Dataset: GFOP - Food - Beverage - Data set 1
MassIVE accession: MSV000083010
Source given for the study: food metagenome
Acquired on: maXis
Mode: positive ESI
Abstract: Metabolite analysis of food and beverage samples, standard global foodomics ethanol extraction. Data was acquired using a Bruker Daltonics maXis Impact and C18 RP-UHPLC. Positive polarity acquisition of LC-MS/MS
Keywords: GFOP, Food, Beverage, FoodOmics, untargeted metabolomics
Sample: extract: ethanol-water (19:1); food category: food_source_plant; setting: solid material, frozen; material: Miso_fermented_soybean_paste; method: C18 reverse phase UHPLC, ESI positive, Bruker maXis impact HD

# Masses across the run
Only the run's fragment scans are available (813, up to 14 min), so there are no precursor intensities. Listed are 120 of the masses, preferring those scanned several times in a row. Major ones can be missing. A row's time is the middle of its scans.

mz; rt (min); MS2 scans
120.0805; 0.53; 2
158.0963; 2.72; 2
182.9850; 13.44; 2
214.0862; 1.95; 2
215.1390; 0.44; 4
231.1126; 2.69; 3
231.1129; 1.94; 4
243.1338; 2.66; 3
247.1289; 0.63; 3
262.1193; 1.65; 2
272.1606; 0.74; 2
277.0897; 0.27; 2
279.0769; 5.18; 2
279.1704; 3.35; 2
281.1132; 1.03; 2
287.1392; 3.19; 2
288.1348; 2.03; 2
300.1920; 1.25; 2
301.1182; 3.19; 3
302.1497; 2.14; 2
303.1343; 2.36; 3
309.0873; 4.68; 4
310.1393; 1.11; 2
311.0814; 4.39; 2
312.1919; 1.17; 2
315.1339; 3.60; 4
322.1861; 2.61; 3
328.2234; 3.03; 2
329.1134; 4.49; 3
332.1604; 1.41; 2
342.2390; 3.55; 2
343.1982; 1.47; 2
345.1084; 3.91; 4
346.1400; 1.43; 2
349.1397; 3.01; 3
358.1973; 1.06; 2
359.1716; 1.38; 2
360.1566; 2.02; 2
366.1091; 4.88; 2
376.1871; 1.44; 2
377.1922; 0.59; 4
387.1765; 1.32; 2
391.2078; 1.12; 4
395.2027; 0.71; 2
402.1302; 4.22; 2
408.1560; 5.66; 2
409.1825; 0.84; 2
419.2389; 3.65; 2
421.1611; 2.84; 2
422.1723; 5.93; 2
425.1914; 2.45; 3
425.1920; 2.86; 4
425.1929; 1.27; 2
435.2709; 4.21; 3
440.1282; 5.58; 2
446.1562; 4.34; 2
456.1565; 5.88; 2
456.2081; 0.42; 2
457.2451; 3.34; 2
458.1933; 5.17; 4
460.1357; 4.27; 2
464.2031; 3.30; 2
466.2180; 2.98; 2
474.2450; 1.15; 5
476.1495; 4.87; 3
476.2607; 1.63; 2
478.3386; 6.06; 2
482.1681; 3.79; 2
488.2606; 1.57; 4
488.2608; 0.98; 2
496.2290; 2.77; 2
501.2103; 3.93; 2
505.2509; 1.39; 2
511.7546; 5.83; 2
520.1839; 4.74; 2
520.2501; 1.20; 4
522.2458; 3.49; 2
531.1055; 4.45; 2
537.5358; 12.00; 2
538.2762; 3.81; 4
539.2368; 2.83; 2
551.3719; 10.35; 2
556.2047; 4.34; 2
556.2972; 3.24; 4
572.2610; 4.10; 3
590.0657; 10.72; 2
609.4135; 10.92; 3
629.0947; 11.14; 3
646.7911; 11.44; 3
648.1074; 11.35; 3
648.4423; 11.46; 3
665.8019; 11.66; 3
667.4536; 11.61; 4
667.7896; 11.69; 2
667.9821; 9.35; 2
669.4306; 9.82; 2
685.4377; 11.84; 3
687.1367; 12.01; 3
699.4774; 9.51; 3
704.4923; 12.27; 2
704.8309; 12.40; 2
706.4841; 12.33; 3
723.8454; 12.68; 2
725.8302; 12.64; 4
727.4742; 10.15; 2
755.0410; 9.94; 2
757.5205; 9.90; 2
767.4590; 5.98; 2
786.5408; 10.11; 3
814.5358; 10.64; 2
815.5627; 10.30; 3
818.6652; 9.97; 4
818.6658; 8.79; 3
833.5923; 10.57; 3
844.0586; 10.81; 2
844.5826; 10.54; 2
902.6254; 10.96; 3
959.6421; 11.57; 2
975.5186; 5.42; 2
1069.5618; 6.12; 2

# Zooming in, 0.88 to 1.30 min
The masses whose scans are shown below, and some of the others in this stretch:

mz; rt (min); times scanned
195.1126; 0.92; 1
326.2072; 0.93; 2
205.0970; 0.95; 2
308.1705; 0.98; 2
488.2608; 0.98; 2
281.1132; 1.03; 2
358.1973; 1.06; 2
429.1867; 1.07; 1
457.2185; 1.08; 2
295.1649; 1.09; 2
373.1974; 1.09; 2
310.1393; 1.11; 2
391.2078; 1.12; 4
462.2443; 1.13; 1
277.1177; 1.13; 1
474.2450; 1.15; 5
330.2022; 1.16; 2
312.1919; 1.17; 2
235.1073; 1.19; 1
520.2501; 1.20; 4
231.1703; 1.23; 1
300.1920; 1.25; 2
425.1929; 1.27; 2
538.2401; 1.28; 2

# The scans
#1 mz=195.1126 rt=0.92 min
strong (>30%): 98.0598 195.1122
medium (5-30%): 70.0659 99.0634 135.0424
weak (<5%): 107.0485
The ion is C10H15N2O2+. A better scan would help confirm this.

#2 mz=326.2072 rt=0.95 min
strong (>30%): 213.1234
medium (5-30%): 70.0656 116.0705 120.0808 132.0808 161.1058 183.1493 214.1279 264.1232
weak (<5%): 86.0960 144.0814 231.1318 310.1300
Fragment formulas: 213.1234 C10H17N2O3+, 116.0705 C5H10NO2+, 70.0656 C4H8N+. Tentatively Ile-Pro-Pro, CCC(C)C(N)C(=O)N1CCCC1C(=O)N1CCCC1C(=O)O or a related isomer (C16H27N3O4, [M+H]+).
Candidates for C16H27N3O4 [M+H]+, with the chance of each:
  Ile-Pro-Pro, CCC(C)C(N)C(=O)N1CCCC1C(=O)N1CCCC1C(=O)O: 0.34
  Leu-Pro-Pro, CC(C)CC(N)C(=O)N1CCCC1C(=O)N1CCCC1C(=O)O: 0.30
  other: 0.36

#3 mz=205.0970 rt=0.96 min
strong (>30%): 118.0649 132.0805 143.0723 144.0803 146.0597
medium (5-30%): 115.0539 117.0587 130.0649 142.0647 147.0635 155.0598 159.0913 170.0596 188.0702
Peaks explained: 146.0597 C9H8NO+, 144.0803 C10H10N+, 118.0649 C8H8N+. C11H12N2O2, seen as [M+H]+. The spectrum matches Tryptophan, NC(Cc1c[nH]c2ccccc12)C(=O)O (MSI level 2).

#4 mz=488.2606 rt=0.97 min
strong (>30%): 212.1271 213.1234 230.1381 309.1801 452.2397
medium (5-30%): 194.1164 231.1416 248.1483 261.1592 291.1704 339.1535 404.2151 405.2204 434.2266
C22H38N3O9+; most likely C22H37N3O9 as [M+H]+. No structure assigned.
Candidates for C22H37N3O9 [M+H]+, with the chance of each:
  CC(C)CC(NCC(=O)C(O)C(O)C(O)CO)C(=O)N1CCCC1C(=O)N1CCCC1C(=O)O (in silico): 0.10
  CCC(C)C(NCC(=O)C(O)C(O)C(O)CO)C(=O)N1CCCC1C(=O)N1CCCC1C(=O)O (in silico): 0.06
  other: 0.84

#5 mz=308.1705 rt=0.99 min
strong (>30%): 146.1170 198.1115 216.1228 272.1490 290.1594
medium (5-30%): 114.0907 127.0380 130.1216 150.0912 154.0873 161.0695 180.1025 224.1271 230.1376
C13H26NO7+; most likely C13H25NO7 as [M+H]+. No structure assigned. Class: Carboxylic acids and derivatives.

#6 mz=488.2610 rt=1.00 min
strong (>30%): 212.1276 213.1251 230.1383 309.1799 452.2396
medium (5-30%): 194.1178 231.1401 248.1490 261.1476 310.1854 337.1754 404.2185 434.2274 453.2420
Precursor loses 2 H2O to 452.2396. C22H38N3O9+; most likely C22H37N3O9 as [M+H]+. No structure assigned.
Candidates for C22H37N3O9 [M+H]+, with the chance of each:
  CC(C)CC(NCC(=O)C(O)C(O)C(O)CO)C(=O)N1CCCC1C(=O)N1CCCC1C(=O)O (in silico): 0.09
  CCC(C)C(NCC(=O)C(O)C(O)C(O)CO)C(=O)N1CCCC1C(=O)N1CCCC1C(=O)O (in silico): 0.05
  other: 0.86

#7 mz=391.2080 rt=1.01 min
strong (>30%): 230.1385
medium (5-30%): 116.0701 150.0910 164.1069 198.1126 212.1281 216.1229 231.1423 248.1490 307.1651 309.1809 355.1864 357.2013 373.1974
Fragment formulas: 355.1864 C17H27N2O6+, 309.1809 C16H25N2O4+, 307.1651 C16H23N2O4+, 230.1385 C11H20NO4+, 216.1229 C10H18NO4+, 212.1281 C11H18NO3+. C17H31N2O8+; most likely C17H30N2O8 as [M+H]+. No structure assigned. Class: Carboxylic acids and derivatives.
Candidates for C17H30N2O8 [M+H]+, with the chance of each:
  CC(C)CC(NCC(=O)C(O)C(O)C(O)CO)C(=O)N1CCCC1C(=O)O (in silico): 0.17
  CCC(C)C(NCC(=O)C(O)C(O)C(O)CO)C(=O)N1CCCC1C(=O)O (in silico): 0.03
  other: 0.80

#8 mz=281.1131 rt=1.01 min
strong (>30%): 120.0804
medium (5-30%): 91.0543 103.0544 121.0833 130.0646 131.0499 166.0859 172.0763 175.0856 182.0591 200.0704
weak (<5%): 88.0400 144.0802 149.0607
Level 2: Asp-Phe | C13H16N2O5 | [M+H]+ | NC(CC(=O)O)C(O)=NC(Cc1ccccc1)C(=O)O. Belongs to Carboxylic acids and derivatives.

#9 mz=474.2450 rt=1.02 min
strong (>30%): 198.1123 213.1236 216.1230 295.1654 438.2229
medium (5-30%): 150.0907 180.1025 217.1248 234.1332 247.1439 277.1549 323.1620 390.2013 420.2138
Fragments: 295.1654 C15H23N2O4+, 216.1230 C10H18NO4+, 213.1236 C10H17N2O3+. C21H36N3O9+; most likely C21H35N3O9 as [M+H]+. No structure assigned.
Candidates for C21H35N3O9 [M+H]+, with the chance of each:
  CC(C)C(NCC(=O)C(O)C(O)C(O)CO)C(=O)N1CCCC1C(=O)N1CCCC1C(=O)O (in silico): 0.21
  other: 0.79

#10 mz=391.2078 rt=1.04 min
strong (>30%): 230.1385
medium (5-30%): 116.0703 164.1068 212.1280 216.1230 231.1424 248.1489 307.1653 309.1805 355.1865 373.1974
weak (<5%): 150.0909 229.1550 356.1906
C17H31N2O8+; most likely C17H30N2O8 as [M+H]+. No structure assigned. Class: Carboxylic acids and derivatives.
Candidates for C17H30N2O8 [M+H]+, with the chance of each:
  CC(C)CC(NCC(=O)C(O)C(O)C(O)CO)C(=O)N1CCCC1C(=O)O (in silico): 0.17
  CCC(C)C(NCC(=O)C(O)C(O)C(O)CO)C(=O)N1CCCC1C(=O)O (in silico): 0.03
  other: 0.80

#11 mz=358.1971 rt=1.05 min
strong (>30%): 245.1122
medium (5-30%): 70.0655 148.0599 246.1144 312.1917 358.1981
Precursor loses CH2O2 to 312.1917. Assigned ions: 312.1917 C15H26N3O4+, 245.1122 C10H17N2O5+, 148.0599 C5H10NO4+, 70.0655 C4H8N+. Tentatively Ile-Pro-Glu, CCC(C)C(N)C(=O)N1CCCC1C(=O)NC(CCC(=O)O)C(=O)O or a related isomer (C16H27N3O6, [M+H]+).
Candidates for C16H27N3O6 [M+H]+, with the chance of each:
  Ile-Pro-Glu, CCC(C)C(N)C(=O)N1CCCC1C(=O)NC(CCC(=O)O)C(=O)O: 0.12
  Leu-Pro-Glu, CC(C)CC(N)C(=O)N1CCCC1C(=O)NC(CCC(=O)O)C(=O)O: 0.10
  other: 0.78

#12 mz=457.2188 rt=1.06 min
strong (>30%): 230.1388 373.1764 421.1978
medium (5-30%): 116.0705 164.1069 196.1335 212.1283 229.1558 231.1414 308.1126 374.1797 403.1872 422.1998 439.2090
C21H33N2O9+; most likely C21H32N2O9 as [M+H]+. No structure assigned. Class: Carboxylic acids and derivatives.

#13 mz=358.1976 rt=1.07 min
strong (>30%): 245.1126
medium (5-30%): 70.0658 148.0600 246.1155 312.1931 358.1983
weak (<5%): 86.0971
Peaks explained: 245.1126 C10H17N2O5+, 70.0658 C4H8N+. Tentatively Ile-Pro-Glu, CCC(C)C(N)C(=O)N1CCCC1C(=O)NC(CCC(=O)O)C(=O)O or a related isomer (C16H27N3O6, [M+H]+).
Candidates for C16H27N3O6 [M+H]+, with the chance of each:
  Ile-Pro-Glu, CCC(C)C(N)C(=O)N1CCCC1C(=O)NC(CCC(=O)O)C(=O)O: 0.12
  Leu-Pro-Glu, CC(C)CC(N)C(=O)N1CCCC1C(=O)NC(CCC(=O)O)C(=O)O: 0.10
  other: 0.78

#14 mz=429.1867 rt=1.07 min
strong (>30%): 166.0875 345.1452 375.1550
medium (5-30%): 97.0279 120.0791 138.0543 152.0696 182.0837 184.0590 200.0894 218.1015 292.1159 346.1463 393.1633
Precursor loses 3 H2O to 375.1550. Small ions: 97.0279 C5H5O2+.

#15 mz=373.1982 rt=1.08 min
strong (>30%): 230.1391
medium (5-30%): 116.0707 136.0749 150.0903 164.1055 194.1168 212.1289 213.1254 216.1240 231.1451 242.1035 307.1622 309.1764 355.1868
Appears at about the same time as scan 7, and the two masses fit one molecule, C17H30N2O8, as [M+H]+ there and [M+H-H2O]+ here. That would make the ion C17H29N2O7+.

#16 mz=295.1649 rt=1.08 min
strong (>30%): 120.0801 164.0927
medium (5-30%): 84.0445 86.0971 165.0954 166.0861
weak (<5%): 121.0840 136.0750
Peaks explained: 166.0861 C9H12NO2+, 136.0750 C8H10NO+, 120.0801 C8H10N+, 86.0971 C5H12N+, 84.0445 C4H6NO+. The ion is C15H23N2O4+.

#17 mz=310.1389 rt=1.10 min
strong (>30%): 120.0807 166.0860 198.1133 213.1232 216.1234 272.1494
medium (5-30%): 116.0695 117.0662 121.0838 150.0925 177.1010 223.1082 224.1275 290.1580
Ion formula probably C14H20N3O5+. A better scan would help confirm this.
Candidates for C14H19N3O5 [M+H]+, with the chance of each:
  Ser-Gly-Phe, NC(CO)C(=O)NCC(=O)NC(Cc1ccccc1)C(=O)O: 0.40
  other: 0.60

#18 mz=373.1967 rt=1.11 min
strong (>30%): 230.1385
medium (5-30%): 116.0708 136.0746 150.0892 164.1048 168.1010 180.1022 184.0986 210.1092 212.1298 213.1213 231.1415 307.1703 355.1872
Comes out with scan 7, and the two masses fit one molecule, C17H30N2O8, as [M+H]+ there and [M+H-H2O]+ here. So this ion is probably C17H29N2O7+.

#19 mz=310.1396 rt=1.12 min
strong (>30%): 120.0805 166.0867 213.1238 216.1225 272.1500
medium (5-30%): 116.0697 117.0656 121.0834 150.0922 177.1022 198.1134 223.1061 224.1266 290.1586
Tentatively Ser-Gly-Phe, NC(CO)C(=O)NCC(=O)NC(Cc1ccccc1)C(=O)O or a related isomer (C14H19N3O5, [M+H]+). A better scan would help confirm this.

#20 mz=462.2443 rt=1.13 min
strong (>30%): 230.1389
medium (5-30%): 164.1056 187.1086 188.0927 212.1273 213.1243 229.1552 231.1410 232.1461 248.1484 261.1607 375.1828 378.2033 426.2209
C20H36N3O9+; most likely C20H35N3O9 as [M+H]+. No structure assigned.

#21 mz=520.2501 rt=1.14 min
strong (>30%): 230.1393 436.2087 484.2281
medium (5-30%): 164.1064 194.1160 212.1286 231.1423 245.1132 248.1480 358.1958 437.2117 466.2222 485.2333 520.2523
Precursor loses 2 H2O to 484.2281, C6H10O5 to 358.1958. Assigned product ions: 484.2281 C22H34N3O9+, 248.1480 C11H22NO5+, 245.1132 C10H17N2O5+, 230.1393 C11H20NO4+, 212.1286 C11H18NO3+, 164.1064 C10H14NO+. C22H38N3O11+; most likely C22H37N3O11 as [M+H]+. No structure assigned. Class: Carboxylic acids and derivatives.

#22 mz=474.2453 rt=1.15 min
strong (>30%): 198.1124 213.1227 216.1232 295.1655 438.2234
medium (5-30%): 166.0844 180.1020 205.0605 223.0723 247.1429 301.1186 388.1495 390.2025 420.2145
C21H36N3O9+; most likely C21H35N3O9 as [M+H]+. No structure assigned.
Candidates for C21H35N3O9 [M+H]+, with the chance of each:
  CC(C)C(NCC(=O)C(O)C(O)C(O)CO)C(=O)N1CCCC1C(=O)N1CCCC1C(=O)O (in silico): 0.21
  other: 0.79

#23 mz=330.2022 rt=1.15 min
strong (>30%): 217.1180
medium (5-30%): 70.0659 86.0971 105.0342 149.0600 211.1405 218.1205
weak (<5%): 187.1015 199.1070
Fragments: 217.1180 C9H17N2O4+, 149.0600 C9H9O2+, 86.0971 C5H12N+, 70.0659 C4H8N+. Tentatively Ile-Pro-Thr, CCC(C)C(N)C(=O)N1CCCC1C(=O)NC(C(=O)O)C(C)O or a related isomer (C15H27N3O5, [M+H]+).
Candidates for C15H27N3O5 [M+H]+, with the chance of each:
  Ile-Pro-Thr, CCC(C)C(N)C(=O)N1CCCC1C(=O)NC(C(=O)O)C(C)O: 0.17
  Leu-Pro-Thr, CC(C)CC(N)C(=O)N1CCCC1C(=O)NC(C(=O)O)C(C)O: 0.04
  other: 0.79

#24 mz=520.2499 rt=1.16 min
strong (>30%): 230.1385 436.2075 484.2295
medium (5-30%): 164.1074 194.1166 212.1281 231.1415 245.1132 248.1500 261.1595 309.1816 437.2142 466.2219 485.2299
Peaks explained: 484.2295 C22H34N3O9+, 436.2075 C21H30N3O7+, 245.1132 C10H17N2O5+, 230.1385 C11H20NO4+. C22H38N3O11+; most likely C22H37N3O11 as [M+H]+. No structure assigned. Class: Carboxylic acids and derivatives.

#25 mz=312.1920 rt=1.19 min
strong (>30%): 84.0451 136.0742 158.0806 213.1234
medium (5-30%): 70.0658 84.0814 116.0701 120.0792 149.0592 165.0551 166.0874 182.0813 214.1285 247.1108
[M+H]+ of C15H25N3O4; probably Val-pro-pro, CC(C)C(N)C(=O)N1CCCC1C(=O)N1CCCC1C(=O)O or a near isomer.
Candidates for C15H25N3O4 [M+H]+, with the chance of each:
  Val-pro-pro, CC(C)C(N)C(=O)N1CCCC1C(=O)N1CCCC1C(=O)O: 0.43
  CCCC(N)C(=O)N1CCCC1C(=O)N1CCCC1C(=O)O (in silico): 0.03
  other: 0.54

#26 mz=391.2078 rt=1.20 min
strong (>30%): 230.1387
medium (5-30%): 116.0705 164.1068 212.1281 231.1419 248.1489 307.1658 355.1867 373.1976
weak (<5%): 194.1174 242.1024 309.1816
C17H31N2O8+; most likely C17H30N2O8 as [M+H]+. No structure assigned.
Candidates for C17H30N2O8 [M+H]+, with the chance of each:
  CC(C)CC(NCC(=O)C(O)C(O)C(O)CO)C(=O)N1CCCC1C(=O)O (in silico): 0.17
  CCC(C)C(NCC(=O)C(O)C(O)C(O)CO)C(=O)N1CCCC1C(=O)O (in silico): 0.03
  other: 0.80

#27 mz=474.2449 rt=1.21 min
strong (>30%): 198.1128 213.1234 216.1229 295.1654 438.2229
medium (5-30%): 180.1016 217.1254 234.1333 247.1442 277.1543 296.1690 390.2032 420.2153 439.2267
Fragment formulas: 438.2229 C21H32N3O7+, 295.1654 C15H23N2O4+, 247.1442 C14H19N2O2+, 216.1229 C10H18NO4+, 213.1234 C10H17N2O3+, 198.1128 C10H16NO3+. C21H36N3O9+; most likely C21H35N3O9 as [M+H]+. No structure assigned.
Candidates for C21H35N3O9 [M+H]+, with the chance of each:
  CC(C)C(NCC(=O)C(O)C(O)C(O)CO)C(=O)N1CCCC1C(=O)N1CCCC1C(=O)O (in silico): 0.21
  other: 0.79

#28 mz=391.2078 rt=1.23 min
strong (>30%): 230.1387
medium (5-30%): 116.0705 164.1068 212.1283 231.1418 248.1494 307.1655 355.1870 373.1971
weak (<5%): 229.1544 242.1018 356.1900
C17H31N2O8+; most likely C17H30N2O8 as [M+H]+. No structure assigned. Class: Carboxylic acids and derivatives.
Candidates for C17H30N2O8 [M+H]+, with the chance of each:
  CC(C)CC(NCC(=O)C(O)C(O)C(O)CO)C(=O)N1CCCC1C(=O)O (in silico): 0.17
  CCC(C)C(NCC(=O)C(O)C(O)C(O)CO)C(=O)N1CCCC1C(=O)O (in silico): 0.03
  other: 0.80

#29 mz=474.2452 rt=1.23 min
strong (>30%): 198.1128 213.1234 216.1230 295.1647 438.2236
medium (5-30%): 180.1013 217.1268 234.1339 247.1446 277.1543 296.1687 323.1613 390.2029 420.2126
C21H36N3O9+; most likely C21H35N3O9 as [M+H]+. No structure assigned.
Candidates for C21H35N3O9 [M+H]+, with the chance of each:
  CC(C)C(NCC(=O)C(O)C(O)C(O)CO)C(=O)N1CCCC1C(=O)N1CCCC1C(=O)O (in silico): 0.21
  other: 0.79

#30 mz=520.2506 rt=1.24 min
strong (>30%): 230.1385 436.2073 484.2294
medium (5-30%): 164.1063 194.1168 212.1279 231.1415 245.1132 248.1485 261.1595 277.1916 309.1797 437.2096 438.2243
Precursor loses 2 H2O to 484.2294. Assigned product ions: 484.2294 C22H34N3O9+, 436.2073 C21H30N3O7+, 248.1485 C11H22NO5+, 245.1132 C10H17N2O5+, 230.1385 C11H20NO4+, 212.1279 C11H18NO3+. C22H38N3O11+; most likely C22H37N3O11 as [M+H]+. No structure assigned.

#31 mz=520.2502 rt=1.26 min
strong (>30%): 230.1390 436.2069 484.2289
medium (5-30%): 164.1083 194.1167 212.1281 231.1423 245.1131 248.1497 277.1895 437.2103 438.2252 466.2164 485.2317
Precursor loses 2 H2O to 484.2289. Fragments: 484.2289 C22H34N3O9+, 436.2069 C21H30N3O7+, 245.1131 C10H17N2O5+, 230.1390 C11H20NO4+. C22H38N3O11+; most likely C22H37N3O11 as [M+H]+. No structure assigned. Class: Carboxylic acids and derivatives.

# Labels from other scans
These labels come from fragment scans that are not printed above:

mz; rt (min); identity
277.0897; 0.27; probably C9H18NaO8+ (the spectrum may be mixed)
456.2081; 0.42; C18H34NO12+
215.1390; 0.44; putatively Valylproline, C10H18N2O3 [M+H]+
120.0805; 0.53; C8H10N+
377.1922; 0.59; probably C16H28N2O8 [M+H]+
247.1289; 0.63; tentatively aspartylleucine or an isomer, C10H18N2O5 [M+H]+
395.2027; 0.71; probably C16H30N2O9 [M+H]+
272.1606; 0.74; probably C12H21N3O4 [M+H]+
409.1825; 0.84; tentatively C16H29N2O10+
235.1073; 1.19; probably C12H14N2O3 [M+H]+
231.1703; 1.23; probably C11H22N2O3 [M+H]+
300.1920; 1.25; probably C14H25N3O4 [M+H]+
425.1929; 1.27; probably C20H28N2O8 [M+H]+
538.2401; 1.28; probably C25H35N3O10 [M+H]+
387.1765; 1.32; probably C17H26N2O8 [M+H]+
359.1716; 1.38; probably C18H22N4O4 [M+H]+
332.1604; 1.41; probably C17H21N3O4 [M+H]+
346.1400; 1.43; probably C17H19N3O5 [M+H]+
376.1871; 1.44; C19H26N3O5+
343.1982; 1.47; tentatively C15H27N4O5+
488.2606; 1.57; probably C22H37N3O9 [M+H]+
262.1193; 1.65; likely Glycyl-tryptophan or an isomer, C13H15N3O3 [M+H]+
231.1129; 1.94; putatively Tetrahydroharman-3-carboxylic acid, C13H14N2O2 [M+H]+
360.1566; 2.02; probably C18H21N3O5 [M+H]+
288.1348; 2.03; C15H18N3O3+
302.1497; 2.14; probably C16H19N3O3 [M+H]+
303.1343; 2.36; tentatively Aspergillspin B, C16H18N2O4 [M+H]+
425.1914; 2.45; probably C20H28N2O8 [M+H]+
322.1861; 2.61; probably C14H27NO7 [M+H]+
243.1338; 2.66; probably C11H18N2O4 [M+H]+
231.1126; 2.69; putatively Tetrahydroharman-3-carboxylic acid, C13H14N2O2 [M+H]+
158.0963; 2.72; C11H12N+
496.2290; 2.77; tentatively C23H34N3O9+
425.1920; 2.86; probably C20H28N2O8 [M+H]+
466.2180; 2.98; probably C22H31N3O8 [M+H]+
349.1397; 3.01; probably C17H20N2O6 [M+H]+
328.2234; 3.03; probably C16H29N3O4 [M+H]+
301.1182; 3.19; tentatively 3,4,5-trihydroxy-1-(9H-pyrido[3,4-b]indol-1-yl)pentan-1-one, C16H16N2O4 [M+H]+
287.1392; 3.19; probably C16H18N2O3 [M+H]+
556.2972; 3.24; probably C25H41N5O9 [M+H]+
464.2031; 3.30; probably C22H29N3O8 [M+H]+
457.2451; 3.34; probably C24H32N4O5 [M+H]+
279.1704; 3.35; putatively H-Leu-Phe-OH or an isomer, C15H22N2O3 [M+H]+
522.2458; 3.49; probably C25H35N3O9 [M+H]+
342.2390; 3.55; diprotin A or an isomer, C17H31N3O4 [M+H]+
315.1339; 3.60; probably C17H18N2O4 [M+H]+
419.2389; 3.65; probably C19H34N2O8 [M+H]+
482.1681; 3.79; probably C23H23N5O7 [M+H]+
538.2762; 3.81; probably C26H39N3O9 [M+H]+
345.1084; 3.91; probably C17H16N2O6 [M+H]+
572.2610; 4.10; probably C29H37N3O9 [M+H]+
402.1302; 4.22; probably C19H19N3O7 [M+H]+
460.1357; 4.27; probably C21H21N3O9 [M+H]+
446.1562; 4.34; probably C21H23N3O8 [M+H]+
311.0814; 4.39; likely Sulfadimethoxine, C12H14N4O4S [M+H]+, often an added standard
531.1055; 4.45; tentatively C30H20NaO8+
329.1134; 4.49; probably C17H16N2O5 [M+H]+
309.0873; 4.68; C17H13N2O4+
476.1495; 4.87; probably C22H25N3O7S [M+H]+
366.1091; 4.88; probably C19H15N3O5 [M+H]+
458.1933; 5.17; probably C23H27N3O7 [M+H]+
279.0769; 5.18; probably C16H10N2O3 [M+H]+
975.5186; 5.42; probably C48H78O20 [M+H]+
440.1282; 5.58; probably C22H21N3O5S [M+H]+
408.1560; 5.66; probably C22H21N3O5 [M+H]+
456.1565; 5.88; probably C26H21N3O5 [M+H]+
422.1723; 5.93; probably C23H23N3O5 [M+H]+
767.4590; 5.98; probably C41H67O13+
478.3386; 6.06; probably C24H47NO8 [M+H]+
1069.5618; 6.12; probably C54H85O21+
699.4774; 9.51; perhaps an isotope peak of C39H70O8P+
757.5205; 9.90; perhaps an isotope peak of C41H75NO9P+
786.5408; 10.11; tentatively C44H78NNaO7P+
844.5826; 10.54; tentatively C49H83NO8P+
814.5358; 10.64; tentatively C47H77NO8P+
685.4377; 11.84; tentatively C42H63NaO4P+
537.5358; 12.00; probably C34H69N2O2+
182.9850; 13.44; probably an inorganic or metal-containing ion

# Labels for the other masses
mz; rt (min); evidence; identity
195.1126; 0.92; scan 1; probably C10H15N2O2+
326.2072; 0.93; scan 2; tentatively Ile-Pro-Pro or an isomer, C16H27N3O4 [M+H]+
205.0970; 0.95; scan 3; putatively Tryptophan, C11H12N2O2 [M+H]+
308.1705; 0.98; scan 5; probably C13H25NO7 [M+H]+
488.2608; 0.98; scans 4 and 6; probably C22H37N3O9 [M+H]+
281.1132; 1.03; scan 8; putatively Asp-Phe, C13H16N2O5 [M+H]+
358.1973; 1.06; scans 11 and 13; tentatively Ile-Pro-Glu or an isomer, C16H27N3O6 [M+H]+
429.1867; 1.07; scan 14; unassigned
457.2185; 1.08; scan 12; probably C21H32N2O9 [M+H]+
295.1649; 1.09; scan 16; probably C15H23N2O4+
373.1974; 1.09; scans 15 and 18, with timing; probably [M+H-H2O]+ of the molecule that gives 391.2078 (C17H30N2O8)
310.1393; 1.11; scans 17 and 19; tentatively Ser-Gly-Phe or an isomer, C14H19N3O5 [M+H]+
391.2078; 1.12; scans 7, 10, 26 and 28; probably C17H30N2O8 [M+H]+
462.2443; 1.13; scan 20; probably C20H35N3O9 [M+H]+
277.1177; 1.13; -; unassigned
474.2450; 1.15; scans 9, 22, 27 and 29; probably C21H35N3O9 [M+H]+
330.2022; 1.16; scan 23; tentatively Ile-Pro-Thr or an isomer, C15H27N3O5 [M+H]+
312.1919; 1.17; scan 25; likely Val-pro-pro or an isomer, C15H25N3O4 [M+H]+
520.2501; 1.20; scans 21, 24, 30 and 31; probably C22H37N3O11 [M+H]+
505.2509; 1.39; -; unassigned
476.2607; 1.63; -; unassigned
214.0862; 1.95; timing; probably [M+H-NH3]+ of the molecule that gives 231.1129 (putatively Tetrahydroharman-3-carboxylic acid)
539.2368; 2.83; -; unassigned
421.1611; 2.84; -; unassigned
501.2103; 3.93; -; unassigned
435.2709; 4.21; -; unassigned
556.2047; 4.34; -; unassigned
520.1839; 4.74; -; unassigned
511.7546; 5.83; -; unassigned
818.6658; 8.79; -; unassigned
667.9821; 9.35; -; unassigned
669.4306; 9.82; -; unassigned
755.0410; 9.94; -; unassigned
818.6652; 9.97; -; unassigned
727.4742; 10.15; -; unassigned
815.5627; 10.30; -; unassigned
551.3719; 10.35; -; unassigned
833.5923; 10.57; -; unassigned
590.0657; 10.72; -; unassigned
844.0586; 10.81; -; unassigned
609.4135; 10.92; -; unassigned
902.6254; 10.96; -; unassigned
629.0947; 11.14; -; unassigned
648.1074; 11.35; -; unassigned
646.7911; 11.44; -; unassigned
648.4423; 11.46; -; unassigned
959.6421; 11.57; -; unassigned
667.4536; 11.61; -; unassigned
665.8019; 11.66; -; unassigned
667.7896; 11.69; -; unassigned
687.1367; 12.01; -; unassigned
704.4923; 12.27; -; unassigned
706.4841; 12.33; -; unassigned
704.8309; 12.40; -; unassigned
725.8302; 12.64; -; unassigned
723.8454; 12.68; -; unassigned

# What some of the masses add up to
- At 1.12 min, 2 masses probably come from one molecule, C17H30N2O8: 391.2078 [M+H]+ and 373.1974 [M+H-H2O]+.
- At 1.94 min, 2 masses probably come from one molecule, putatively Tetrahydroharman-3-carboxylic acid (C13H14N2O2): 231.1129 [M+H]+ and 214.0862 [M+H-NH3]+.